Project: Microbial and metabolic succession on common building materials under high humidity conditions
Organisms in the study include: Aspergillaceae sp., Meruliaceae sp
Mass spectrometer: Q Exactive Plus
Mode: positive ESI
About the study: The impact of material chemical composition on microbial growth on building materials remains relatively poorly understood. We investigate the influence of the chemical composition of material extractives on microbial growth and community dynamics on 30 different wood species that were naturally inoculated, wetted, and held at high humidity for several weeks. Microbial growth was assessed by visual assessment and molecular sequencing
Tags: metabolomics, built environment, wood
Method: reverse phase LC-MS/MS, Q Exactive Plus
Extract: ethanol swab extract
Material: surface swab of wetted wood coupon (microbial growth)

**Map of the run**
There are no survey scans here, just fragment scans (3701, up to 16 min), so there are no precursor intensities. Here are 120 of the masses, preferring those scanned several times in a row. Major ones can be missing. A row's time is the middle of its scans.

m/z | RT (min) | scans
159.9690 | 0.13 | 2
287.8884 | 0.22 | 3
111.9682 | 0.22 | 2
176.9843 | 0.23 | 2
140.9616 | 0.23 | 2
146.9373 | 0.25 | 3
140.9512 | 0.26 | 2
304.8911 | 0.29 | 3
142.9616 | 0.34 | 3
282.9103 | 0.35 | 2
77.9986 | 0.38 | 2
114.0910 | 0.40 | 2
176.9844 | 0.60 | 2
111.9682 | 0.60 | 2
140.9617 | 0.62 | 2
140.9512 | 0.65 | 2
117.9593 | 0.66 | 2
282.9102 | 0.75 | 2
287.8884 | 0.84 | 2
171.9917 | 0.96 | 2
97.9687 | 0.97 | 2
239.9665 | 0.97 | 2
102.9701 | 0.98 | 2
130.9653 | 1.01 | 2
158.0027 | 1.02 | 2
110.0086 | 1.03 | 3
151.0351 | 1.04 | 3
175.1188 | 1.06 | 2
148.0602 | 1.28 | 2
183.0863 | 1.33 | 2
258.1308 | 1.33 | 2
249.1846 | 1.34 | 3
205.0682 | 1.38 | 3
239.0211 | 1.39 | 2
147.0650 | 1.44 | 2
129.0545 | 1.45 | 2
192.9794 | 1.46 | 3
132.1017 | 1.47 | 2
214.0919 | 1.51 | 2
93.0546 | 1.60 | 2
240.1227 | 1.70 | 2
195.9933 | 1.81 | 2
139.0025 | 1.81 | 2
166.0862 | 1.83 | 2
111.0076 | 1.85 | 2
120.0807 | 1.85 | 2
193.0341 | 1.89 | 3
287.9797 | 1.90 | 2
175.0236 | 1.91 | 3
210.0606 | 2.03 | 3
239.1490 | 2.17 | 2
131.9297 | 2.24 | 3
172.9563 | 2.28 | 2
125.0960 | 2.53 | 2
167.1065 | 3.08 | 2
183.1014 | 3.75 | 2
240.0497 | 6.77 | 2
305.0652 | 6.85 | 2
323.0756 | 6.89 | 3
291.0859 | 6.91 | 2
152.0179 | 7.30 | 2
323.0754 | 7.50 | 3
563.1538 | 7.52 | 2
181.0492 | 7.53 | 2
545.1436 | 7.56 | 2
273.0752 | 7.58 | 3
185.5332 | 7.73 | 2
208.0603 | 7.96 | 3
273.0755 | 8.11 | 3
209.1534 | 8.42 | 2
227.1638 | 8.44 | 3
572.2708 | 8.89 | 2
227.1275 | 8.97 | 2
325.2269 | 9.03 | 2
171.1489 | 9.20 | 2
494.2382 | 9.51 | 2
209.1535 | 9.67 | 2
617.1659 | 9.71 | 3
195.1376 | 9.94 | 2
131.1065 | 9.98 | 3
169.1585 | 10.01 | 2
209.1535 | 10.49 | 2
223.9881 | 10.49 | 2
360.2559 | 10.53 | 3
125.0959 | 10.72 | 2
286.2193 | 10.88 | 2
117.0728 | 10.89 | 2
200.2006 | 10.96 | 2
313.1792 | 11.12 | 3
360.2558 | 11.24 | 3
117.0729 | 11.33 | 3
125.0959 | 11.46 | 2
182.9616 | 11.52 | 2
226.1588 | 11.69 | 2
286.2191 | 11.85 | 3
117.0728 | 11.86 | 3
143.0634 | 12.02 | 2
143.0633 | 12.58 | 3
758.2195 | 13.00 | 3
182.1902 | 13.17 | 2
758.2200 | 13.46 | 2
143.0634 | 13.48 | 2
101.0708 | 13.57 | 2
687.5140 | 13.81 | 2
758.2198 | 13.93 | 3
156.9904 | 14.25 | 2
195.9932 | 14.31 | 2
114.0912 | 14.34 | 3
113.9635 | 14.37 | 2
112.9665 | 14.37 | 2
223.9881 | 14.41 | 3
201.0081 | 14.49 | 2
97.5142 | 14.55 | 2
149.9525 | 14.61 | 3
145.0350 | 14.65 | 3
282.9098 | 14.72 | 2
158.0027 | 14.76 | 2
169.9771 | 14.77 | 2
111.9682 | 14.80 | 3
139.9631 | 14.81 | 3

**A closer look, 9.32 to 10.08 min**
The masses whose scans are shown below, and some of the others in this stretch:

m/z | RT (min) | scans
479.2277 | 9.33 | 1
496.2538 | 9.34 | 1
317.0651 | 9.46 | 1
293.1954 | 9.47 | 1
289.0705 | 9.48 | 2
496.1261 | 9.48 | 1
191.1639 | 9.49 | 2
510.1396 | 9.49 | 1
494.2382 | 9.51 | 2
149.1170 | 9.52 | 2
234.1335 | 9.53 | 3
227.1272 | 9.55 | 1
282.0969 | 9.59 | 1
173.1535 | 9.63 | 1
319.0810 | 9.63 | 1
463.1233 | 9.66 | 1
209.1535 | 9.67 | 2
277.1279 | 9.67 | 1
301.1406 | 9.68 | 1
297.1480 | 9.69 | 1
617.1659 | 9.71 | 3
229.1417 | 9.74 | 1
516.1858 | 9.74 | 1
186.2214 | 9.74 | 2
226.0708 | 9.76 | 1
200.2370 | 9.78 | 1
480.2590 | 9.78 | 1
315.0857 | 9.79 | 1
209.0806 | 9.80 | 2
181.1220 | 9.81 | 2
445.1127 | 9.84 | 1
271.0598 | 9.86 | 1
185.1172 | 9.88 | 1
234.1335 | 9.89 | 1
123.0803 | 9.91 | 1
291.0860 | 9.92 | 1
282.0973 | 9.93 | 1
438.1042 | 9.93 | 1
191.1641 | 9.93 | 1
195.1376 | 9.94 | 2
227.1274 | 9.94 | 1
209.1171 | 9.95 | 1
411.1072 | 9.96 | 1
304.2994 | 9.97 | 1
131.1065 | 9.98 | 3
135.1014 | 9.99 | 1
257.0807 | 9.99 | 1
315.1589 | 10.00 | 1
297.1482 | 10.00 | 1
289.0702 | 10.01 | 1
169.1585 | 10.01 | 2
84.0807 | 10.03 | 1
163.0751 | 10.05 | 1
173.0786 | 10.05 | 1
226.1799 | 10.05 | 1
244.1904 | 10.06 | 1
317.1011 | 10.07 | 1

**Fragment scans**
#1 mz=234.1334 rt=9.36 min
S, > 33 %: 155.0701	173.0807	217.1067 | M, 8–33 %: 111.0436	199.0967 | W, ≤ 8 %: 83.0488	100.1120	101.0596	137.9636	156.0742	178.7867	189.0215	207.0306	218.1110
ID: The ion is C10H20NO5+. Estimated probability 1.00.
Fragment ions: m/z 83.0488 C5H7O+ | m/z 111.0436 C6H7O2+ | m/z 155.0701 C8H11O3+ | m/z 173.0807 C8H13O4+ (loss of C2H7NO) | m/z 199.0967 C10H15O4+ (loss of H2O + NH3) | m/z 217.1067 C10H17O5+ (loss of NH3)

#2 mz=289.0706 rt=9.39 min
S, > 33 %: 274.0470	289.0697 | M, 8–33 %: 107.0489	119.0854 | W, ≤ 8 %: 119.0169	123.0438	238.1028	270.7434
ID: C15H13O6+; most likely C15H12O6 as [M+H]+. No structure assigned. Estimated probability 0.96. Likely class: Benzopyrans.
Fragment ions: m/z 107.0489 C7H7O+ | m/z 123.0438 C7H7O2+ | m/z 274.0470 C14H10O6+• | m/z 289.0697 precursor

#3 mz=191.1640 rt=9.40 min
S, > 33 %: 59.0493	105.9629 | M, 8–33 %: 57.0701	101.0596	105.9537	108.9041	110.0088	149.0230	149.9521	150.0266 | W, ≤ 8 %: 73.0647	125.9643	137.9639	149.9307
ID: C10H23O3+; most likely C10H22O3 as [M+H]+. No structure assigned. Estimated probability 0.93. Likely class: Organooxygen compounds.
Fragment ions: m/z 57.0701 C4H9+ | m/z 59.0493 C3H7O+ | m/z 101.0596 C5H9O2+
Chance of each structure for C10H22O3 [M+H]+: 1-(1-butoxypropan-2-yloxy)propan-2-ol, CCCCOCC(C)OCC(C)O, p=0.20 | 2-(2-butoxypropoxy)propan-1-ol, CCCCOC(C)COC(C)CO, p=0.04 | other, p=0.76

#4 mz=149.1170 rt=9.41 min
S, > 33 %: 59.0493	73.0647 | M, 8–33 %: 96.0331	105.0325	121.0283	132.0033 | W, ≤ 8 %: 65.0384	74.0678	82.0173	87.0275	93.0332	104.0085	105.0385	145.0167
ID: C7H17O3+; most likely C7H16O3 as [M+H]+. No structure assigned. Estimated probability 0.95. Likely class: Organooxygen compounds.
Fragment ions: m/z 59.0493 C3H7O+ (loss of C4H10O2) | m/z 65.0384 C5H5+ | m/z 73.0647 C4H9O+ (loss of C3H8O2)
Chance of each structure for C7H16O3 [M+H]+: 1-(1-methoxypropan-2-yloxy)propan-2-ol, COCC(C)OCC(C)O, p=0.08 | 2-(2-methoxypropoxy)propan-1-ol, COC(C)COC(C)CO, p=0.03 | 1-(2-methoxypropoxy)propan-2-ol, COC(C)COCC(C)O, p=0.03 | other, p=0.86

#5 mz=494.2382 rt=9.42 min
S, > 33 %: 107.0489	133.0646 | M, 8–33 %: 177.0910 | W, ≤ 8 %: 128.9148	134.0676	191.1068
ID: [M+NH4]+, C25H32O9, O=C(CCc1ccc(O)cc1)CC(CCc1ccc(O)cc1)OC1OC(CO)C(O)C(O)C1O, 1,7-bis(4-hydroxyphenyl)-5-[(2R,3R,4S,5S,6R)-3,4,5-trihydroxy-6-(hydroxymethyl)oxan-2-yl]oxyheptan-3-one [level 2] Regioisomers cannot be ruled out by MS2.
Fragment ions: m/z 107.0489 C7H7O+ | m/z 133.0646 C9H9O+ | m/z 177.0910 C11H13O2+ | m/z 191.1068 C12H15O2+

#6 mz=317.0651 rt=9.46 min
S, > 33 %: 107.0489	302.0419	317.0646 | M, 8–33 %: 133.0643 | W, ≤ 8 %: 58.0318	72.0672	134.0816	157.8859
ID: The ion is C16H13O7+. Estimated probability 0.97. Likely class: Flavonoids.
Fragment ions: m/z 107.0489 C7H7O+ | m/z 133.0643 C9H9O+ | m/z 302.0419 C15H10O7+• | m/z 317.0646 precursor

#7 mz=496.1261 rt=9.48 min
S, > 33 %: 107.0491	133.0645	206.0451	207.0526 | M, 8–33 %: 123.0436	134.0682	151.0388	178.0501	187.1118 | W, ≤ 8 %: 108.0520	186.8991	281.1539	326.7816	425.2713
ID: Low-mass fragments fit 123.0436 C7H7O2+, 107.0491 C7H7O+.

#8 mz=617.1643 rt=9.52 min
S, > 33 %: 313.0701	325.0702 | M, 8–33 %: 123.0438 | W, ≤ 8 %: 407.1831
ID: C33H29O12+; most likely C33H28O12 as [M+H]+. No structure assigned. Estimated probability 0.90.
Fragment ions: m/z 123.0438 C7H7O2+ | m/z 313.0701 C17H13O6+ | m/z 325.0702 C18H13O6+

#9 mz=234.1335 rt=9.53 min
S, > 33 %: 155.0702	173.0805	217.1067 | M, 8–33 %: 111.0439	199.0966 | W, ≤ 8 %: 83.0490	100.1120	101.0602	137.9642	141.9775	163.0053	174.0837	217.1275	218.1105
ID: The ion is C10H20NO5+. Estimated probability 1.00.
Fragment ions: m/z 83.0490 C5H7O+ | m/z 101.0602 C5H9O2+ | m/z 111.0439 C6H7O2+ | m/z 155.0702 C8H11O3+ | m/z 173.0805 C8H13O4+ (loss of C2H7NO) | m/z 199.0966 C10H15O4+ (loss of H2O + NH3) | m/z 217.1067 C10H17O5+ (loss of NH3)

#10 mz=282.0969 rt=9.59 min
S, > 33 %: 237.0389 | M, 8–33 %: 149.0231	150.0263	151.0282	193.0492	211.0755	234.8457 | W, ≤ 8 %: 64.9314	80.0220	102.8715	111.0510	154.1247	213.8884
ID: Tentative formulas, best first: C13H16NO6+ 0.34. Losses from the precursor: C2H7N to 237.0389.

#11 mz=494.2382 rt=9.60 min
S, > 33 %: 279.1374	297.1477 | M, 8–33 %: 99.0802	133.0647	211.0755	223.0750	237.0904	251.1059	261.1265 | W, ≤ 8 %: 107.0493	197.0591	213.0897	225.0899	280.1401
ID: The ion is C25H36NO9+. Estimated probability 1.00.
Fragment ions: m/z 99.0802 C6H11O+ | m/z 107.0493 C7H7O+ | m/z 133.0647 C9H9O+ | m/z 197.0591 C13H9O2+ | m/z 211.0755 C14H11O2+ | m/z 223.0750 C15H11O2+ | m/z 237.0904 C16H13O2+ | m/z 251.1059 C17H15O2+ | m/z 261.1265 C19H17O+ | m/z 297.1477 C19H21O3+

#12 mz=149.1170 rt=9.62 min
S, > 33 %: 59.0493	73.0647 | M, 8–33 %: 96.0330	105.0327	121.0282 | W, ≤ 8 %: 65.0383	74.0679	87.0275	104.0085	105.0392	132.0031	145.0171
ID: C7H17O3+; most likely C7H16O3 as [M+H]+. No structure assigned. Estimated probability 0.94. Likely class: Organooxygen compounds.
Fragment ions: m/z 59.0493 C3H7O+ (loss of C4H10O2) | m/z 65.0383 C5H5+ | m/z 73.0647 C4H9O+ (loss of C3H8O2)

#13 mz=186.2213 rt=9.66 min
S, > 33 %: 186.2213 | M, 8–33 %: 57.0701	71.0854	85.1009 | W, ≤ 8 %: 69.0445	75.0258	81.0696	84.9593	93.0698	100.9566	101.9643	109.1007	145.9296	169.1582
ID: The ion is C12H28N+. Estimated probability 1.00. Likely class: Organonitrogen compounds.
Fragment ions: m/z 57.0701 C4H9+ | m/z 71.0854 C5H11+ | m/z 85.1009 C6H13+ | m/z 186.2213 precursor

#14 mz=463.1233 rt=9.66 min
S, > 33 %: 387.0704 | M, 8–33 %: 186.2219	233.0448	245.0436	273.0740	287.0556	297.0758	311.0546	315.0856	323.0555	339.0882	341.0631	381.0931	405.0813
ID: The ion is C22H23O11+. Estimated probability 1.00.
Fragment ions: m/z 233.0448 C12H9O5+ | m/z 245.0436 C13H9O5+ | m/z 287.0556 C15H11O6+ | m/z 297.0758 C17H13O5+ | m/z 311.0546 C17H11O6+ | m/z 315.0856 C17H15O6+ | m/z 387.0704 C19H15O9+ (loss of C3H8O2) | m/z 405.0813 C19H17O10+ (loss of C3H6O)

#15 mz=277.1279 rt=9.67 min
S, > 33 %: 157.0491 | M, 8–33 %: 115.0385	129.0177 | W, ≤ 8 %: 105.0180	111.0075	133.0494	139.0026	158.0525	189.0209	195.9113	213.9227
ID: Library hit: Triethyl citrate; C12H20O7; [M+H]+; CCOC(=O)CC(O)(CC(=O)OCC)C(=O)OCC.
Fragment ions: m/z 105.0180 C3H5O4+ | m/z 111.0075 C5H3O3+ | m/z 115.0385 C5H7O3+ | m/z 129.0177 C5H5O4+ | m/z 133.0494 C5H9O4+ | m/z 157.0491 C7H9O4+

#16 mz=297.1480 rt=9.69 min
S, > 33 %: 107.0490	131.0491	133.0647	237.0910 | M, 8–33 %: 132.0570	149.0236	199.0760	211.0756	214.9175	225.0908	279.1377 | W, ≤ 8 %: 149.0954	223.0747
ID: The ion is C19H21O3+. Estimated probability 1.00.
Fragment ions: m/z 107.0490 C7H7O+ | m/z 131.0491 C9H7O+ | m/z 132.0570 C9H8O+• | m/z 133.0647 C9H9O+ | m/z 149.0236 C8H5O3+ | m/z 149.0954 C10H13O+ | m/z 199.0760 C13H11O2+ (loss of C6H10O) | m/z 211.0756 C14H11O2+ (loss of C5H10O) | m/z 223.0747 C15H11O2+ (loss of C4H10O) | m/z 225.0908 C15H13O2+ (loss of C4H8O) | m/z 237.0910 C16H13O2+ (loss of C3H8O) | m/z 279.1377 C19H19O2+ (loss of H2O)

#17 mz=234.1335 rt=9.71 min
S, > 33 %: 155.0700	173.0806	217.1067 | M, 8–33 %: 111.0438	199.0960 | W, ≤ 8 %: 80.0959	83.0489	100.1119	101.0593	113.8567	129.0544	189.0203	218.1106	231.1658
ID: The ion is C10H20NO5+. Estimated probability 1.00.
Fragment ions: m/z 101.0593 C5H9O2+ | m/z 111.0438 C6H7O2+ | m/z 155.0700 C8H11O3+ | m/z 173.0806 C8H13O4+ (loss of C2H7NO) | m/z 199.0960 C10H15O4+ (loss of H2O + NH3) | m/z 217.1067 C10H17O5+ (loss of NH3)

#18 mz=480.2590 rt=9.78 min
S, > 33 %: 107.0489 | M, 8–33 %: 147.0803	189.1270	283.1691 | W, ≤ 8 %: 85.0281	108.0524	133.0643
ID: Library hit: 2-[1,7-bis(4-hydroxyphenyl)heptan-3-yloxy]-6-(hydroxymethyl)oxane-3,4,5-triol; C25H34O8; [M+NH4]+; c1cc(CCCCC(CCc2ccc(O)cc2)OC2OC(CO)C(O)C(O)C2O)ccc1O. Regioisomers cannot be ruled out by MS2. Class: Diarylheptanoids.
Fragment ions: m/z 85.0281 C4H5O2+ | m/z 107.0489 C7H7O+ | m/z 133.0643 C9H9O+ | m/z 147.0803 C10H11O+ | m/z 189.1270 C13H17O+ | m/z 283.1691 C19H23O2+

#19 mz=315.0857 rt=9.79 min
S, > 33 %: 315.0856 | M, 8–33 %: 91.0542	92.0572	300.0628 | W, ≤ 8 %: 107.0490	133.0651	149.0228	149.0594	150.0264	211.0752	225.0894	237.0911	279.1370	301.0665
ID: C17H15O6+; most likely C17H14O6 as [M+H]+. No structure assigned. Estimated probability 0.94.
Fragment ions: m/z 91.0542 C7H7+ | m/z 107.0490 C7H7O+ | m/z 133.0651 C9H9O+ | m/z 149.0228 C8H5O3+ | m/z 149.0594 C9H9O2+ | m/z 211.0752 C14H11O2+ | m/z 237.0911 C16H13O2+ (loss of CH2O4) | m/z 300.0628 C16H12O6+• | m/z 315.0856 precursor

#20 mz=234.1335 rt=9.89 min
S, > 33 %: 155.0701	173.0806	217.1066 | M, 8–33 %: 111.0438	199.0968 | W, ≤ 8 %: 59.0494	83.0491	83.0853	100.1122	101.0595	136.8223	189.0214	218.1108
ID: The ion is C10H20NO5+. Estimated probability 1.00.
Fragment ions: m/z 83.0491 C5H7O+ | m/z 101.0595 C5H9O2+ | m/z 111.0438 C6H7O2+ | m/z 155.0701 C8H11O3+ | m/z 173.0806 C8H13O4+ (loss of C2H7NO) | m/z 199.0968 C10H15O4+ (loss of H2O + NH3) | m/z 217.1066 C10H17O5+ (loss of NH3)

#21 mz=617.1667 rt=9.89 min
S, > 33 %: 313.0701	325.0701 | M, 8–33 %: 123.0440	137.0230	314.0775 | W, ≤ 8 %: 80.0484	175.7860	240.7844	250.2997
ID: The ion is C33H29O12+. Estimated probability 0.95.
Fragment ions: m/z 123.0440 C7H7O2+ | m/z 137.0230 C7H5O3+ | m/z 313.0701 C17H13O6+ | m/z 325.0701 C18H13O6+

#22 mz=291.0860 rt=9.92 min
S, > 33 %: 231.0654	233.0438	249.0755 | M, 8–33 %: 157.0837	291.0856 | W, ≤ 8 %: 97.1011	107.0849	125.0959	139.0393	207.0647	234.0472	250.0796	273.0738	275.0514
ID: Putatively Fonsecin (C15H14O6, [M+H]+): COc1cc(O)cc2cc3c(c(O)c12)C(=O)CC(C)(O)O3 Regioisomers cannot be ruled out by MS2. Class: Naphthopyrans.
Fragment ions: m/z 207.0647 C11H11O4+ (loss of C4H4O2) | m/z 231.0654 C13H11O4+ (loss of C2H4O2) | m/z 233.0438 C12H9O5+ (loss of C3H6O) | m/z 249.0755 C13H13O5+ (loss of C2H2O) | m/z 291.0856 precursor

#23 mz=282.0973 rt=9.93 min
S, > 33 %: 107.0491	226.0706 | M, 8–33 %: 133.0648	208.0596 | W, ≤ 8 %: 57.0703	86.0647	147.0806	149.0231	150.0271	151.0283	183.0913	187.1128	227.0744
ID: Ion formula probably C13H16NO6+. Estimated probability 0.59.
Fragment ions: m/z 107.0491 C7H7O+ | m/z 133.0648 C9H9O+ | m/z 147.0806 C10H11O+ | m/z 149.0231 C8H5O3+ | m/z 208.0596 C10H10NO4+ (loss of C3H6O2) | m/z 226.0706 C10H12NO5+ (loss of C3H4O)

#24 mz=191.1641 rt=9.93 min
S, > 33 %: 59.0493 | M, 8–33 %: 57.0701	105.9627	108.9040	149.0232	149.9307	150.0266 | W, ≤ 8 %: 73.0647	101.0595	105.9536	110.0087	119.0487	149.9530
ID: C10H23O3+; most likely C10H22O3 as [M+H]+. No structure assigned. Estimated probability 0.95. Likely class: Organooxygen compounds.
Fragment ions: m/z 57.0701 C4H9+ | m/z 59.0493 C3H7O+ | m/z 101.0595 C5H9O2+
Chance of each structure for C10H22O3 [M+H]+: 1-(1-butoxypropan-2-yloxy)propan-2-ol, CCCCOCC(C)OCC(C)O, p=0.17 | 3-(3-butoxypropoxy)propan-1-ol, CCCCOCCCOCCCO (in silico), p=0.03 | other, p=0.80

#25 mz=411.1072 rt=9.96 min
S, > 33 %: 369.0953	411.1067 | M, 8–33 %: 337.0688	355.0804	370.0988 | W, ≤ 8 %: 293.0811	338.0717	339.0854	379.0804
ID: C22H19O8+; most likely C22H18O8 as [M+H]+. No structure assigned. Estimated probability 0.97. Likely class: Coumarins and derivatives.
Fragment ions: m/z 339.0854 C19H15O6+ (loss of C3H4O2) | m/z 355.0804 C19H15O7+ (loss of C3H4O) | m/z 369.0953 C20H17O7+ (loss of C2H2O) | m/z 379.0804 C21H15O7+ (loss of CH4O) | m/z 411.1067 precursor
Chance of each structure for C22H18O8 [M+H]+: Orlandin, COc1cc(=O)oc2c(-c3c(O)cc(C)c4c(OC)cc(=O)oc34)c(O)cc(C)c12, p=0.17 | COc1cc(C)c2c(O)cc(=O)oc2c1-c1c(OC)cc(C)c2c(O)cc(=O)oc12, p=0.09 | COc1cc(C)c2c(OC)cc(=O)oc2c1-c1c(O)cc(C)c2c(O)cc(=O)oc12 (in silico), p=0.04 | other, p=0.70

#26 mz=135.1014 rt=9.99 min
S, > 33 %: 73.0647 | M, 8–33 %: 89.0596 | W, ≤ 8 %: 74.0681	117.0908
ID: The ion is C6H15O3+. Estimated probability 1.00.
Fragment ions: m/z 73.0647 C4H9O+ (loss of C2H6O2) | m/z 89.0596 C4H9O2+ (loss of C2H6O)

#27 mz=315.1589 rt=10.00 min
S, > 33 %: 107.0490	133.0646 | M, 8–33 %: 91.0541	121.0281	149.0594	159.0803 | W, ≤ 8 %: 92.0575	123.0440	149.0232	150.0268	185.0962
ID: C19H22O4, [M+H]+: Platyphyllonol or an isomer (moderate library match). O=C(CCc1ccc(O)cc1)CC(O)CCc1ccc(O)cc1.
Fragment ions: m/z 107.0490 C7H7O+ | m/z 121.0281 C7H5O2+ | m/z 133.0646 C9H9O+ | m/z 149.0594 C9H9O2+ | m/z 159.0803 C11H11O+ | m/z 185.0962 C13H13O+

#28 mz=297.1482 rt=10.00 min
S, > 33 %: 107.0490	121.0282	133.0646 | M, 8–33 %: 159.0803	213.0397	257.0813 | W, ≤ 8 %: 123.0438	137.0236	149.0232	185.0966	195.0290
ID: C19H21O3+; most likely C19H20O3 as [M+H]+. No structure assigned. Estimated probability 0.82.
Fragment ions: m/z 107.0490 C7H7O+ | m/z 121.0282 C7H5O2+ | m/z 123.0438 C7H7O2+ | m/z 133.0646 C9H9O+ | m/z 137.0236 C7H5O3+ | m/z 149.0232 C8H5O3+ | m/z 159.0803 C11H11O+ | m/z 185.0966 C13H13O+

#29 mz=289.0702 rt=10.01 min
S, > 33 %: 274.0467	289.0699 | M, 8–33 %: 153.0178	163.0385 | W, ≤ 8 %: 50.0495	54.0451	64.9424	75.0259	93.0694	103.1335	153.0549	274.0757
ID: C15H13O6+; most likely C15H12O6 as [M+H]+. No structure assigned. Estimated probability 0.97.
Fragment ions: m/z 93.0694 C7H9+ | m/z 153.0178 C7H5O4+ | m/z 153.0549 C8H9O3+ | m/z 163.0385 C9H7O3+ | m/z 274.0467 C14H10O6+• | m/z 289.0699 precursor

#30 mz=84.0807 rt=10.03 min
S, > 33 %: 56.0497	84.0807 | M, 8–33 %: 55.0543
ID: The ion is C5H10N+. Estimated probability 1.00.
Fragment ions: m/z 55.0543 C4H7+ (loss of CH3N) | m/z 56.0497 C3H6N+ (loss of C2H4) | m/z 84.0807 precursor

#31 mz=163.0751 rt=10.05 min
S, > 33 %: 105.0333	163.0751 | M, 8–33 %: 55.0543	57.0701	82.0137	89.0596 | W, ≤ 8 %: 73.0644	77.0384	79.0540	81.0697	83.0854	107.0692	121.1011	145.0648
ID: The ion is C10H11O2+. May be an in-source fragment. Estimated probability 1.00.
Fragment ions: m/z 55.0543 C4H7+ | m/z 105.0333 C7H5O+ (loss of C3H6O) | m/z 145.0648 C10H9O+ (loss of H2O) | m/z 163.0751 precursor

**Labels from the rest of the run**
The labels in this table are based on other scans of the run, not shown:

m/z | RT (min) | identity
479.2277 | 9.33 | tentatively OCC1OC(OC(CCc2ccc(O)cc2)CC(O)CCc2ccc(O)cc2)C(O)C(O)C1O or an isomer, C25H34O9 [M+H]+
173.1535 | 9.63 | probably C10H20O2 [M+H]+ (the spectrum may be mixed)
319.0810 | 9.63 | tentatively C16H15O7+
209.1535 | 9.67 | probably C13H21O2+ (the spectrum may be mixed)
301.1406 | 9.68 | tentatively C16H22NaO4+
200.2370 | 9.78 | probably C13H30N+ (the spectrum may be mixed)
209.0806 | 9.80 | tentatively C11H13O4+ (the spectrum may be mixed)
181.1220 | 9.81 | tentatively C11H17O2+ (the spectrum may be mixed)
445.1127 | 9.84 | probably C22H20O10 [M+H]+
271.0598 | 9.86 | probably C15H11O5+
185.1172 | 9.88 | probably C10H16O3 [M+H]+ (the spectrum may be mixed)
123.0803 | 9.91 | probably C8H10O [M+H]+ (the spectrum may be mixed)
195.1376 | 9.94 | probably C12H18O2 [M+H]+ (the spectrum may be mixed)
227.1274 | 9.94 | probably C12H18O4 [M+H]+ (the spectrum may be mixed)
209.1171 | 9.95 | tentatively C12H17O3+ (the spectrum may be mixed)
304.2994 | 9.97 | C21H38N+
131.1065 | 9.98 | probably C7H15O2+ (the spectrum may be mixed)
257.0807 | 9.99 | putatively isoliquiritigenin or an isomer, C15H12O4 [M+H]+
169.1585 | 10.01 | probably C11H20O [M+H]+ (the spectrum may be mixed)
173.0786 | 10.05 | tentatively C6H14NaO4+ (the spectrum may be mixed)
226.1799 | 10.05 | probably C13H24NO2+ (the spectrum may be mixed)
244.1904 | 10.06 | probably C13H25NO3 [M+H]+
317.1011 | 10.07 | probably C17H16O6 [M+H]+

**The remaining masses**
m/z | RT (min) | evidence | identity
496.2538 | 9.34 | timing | probably [M+NH4]+ of the molecule that gives 479.2277 (C25H34O9)
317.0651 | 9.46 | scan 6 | C16H13O7+
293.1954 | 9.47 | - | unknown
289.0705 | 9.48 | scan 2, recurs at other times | probably C15H12O6 [M+H]+ (perhaps background, or a peak's tail)
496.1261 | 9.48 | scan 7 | unknown
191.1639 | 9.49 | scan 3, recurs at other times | probably C10H22O3 [M+H]+ (perhaps background, or a peak's tail)
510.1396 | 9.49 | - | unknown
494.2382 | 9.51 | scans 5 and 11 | putatively 1,7-bis(4-hydroxyphenyl)-5-[(2R,3R,4S,5S,6R)-3,4,5-trihydroxy-6-(hydroxymethyl)oxan-2-yl]oxyheptan-3-one or an isomer, C25H32O9 [M+NH4]+
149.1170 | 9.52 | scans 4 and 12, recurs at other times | probably C7H16O3 [M+H]+ (perhaps background, or a peak's tail)
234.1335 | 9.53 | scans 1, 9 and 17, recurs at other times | C10H20NO5+ (perhaps background, or a peak's tail)
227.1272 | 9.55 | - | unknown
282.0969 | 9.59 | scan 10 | unknown
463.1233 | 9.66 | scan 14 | C22H23O11+
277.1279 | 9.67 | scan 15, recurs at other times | putatively Triethyl citrate, C12H20O7 [M+H]+, usually a lab contaminant (perhaps background, or a peak's tail)
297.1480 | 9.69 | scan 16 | C19H21O3+
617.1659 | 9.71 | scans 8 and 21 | probably C33H28O12 [M+H]+
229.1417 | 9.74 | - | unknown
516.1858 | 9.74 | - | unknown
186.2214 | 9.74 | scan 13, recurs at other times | C12H28N+ (perhaps background, or a peak's tail)
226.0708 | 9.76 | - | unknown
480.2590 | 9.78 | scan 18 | putatively 2-[1,7-bis(4-hydroxyphenyl)heptan-3-yloxy]-6-(hydroxymethyl)oxane-3,4,5-triol or an isomer, C25H34O8 [M+NH4]+
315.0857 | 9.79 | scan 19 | probably C17H14O6 [M+H]+
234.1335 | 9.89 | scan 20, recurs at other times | C10H20NO5+ (perhaps background, or a peak's tail)
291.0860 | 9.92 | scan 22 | putatively Fonsecin, C15H14O6 [M+H]+
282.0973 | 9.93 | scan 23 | tentatively C13H16NO6+
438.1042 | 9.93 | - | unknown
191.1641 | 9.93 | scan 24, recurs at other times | probably C10H22O3 [M+H]+ (perhaps background, or a peak's tail)
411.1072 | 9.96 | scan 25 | probably C22H18O8 [M+H]+
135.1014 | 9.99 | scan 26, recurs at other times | C6H15O3+ (perhaps background, or a peak's tail)
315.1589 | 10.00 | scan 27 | tentatively Platyphyllonol or an isomer, C19H22O4 [M+H]+
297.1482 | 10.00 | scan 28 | probably C19H20O3 [M+H]+
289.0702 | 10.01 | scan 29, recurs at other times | probably C15H12O6 [M+H]+ (perhaps background, or a peak's tail)
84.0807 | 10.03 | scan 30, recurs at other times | C5H10N+ (perhaps background, or a peak's tail)
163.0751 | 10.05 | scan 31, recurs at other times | C10H11O2+ (perhaps background, or a peak's tail)

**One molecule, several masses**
- At 9.33 min, 2 masses probably come from one molecule, tentatively OCC1OC(OC(CCc2ccc(O)cc2)CC(O)CCc2ccc(O)cc2)C(O)C(O)C1O or an isomer (C25H34O9): 479.2277 [M+H]+ and 496.2538 [M+NH4]+.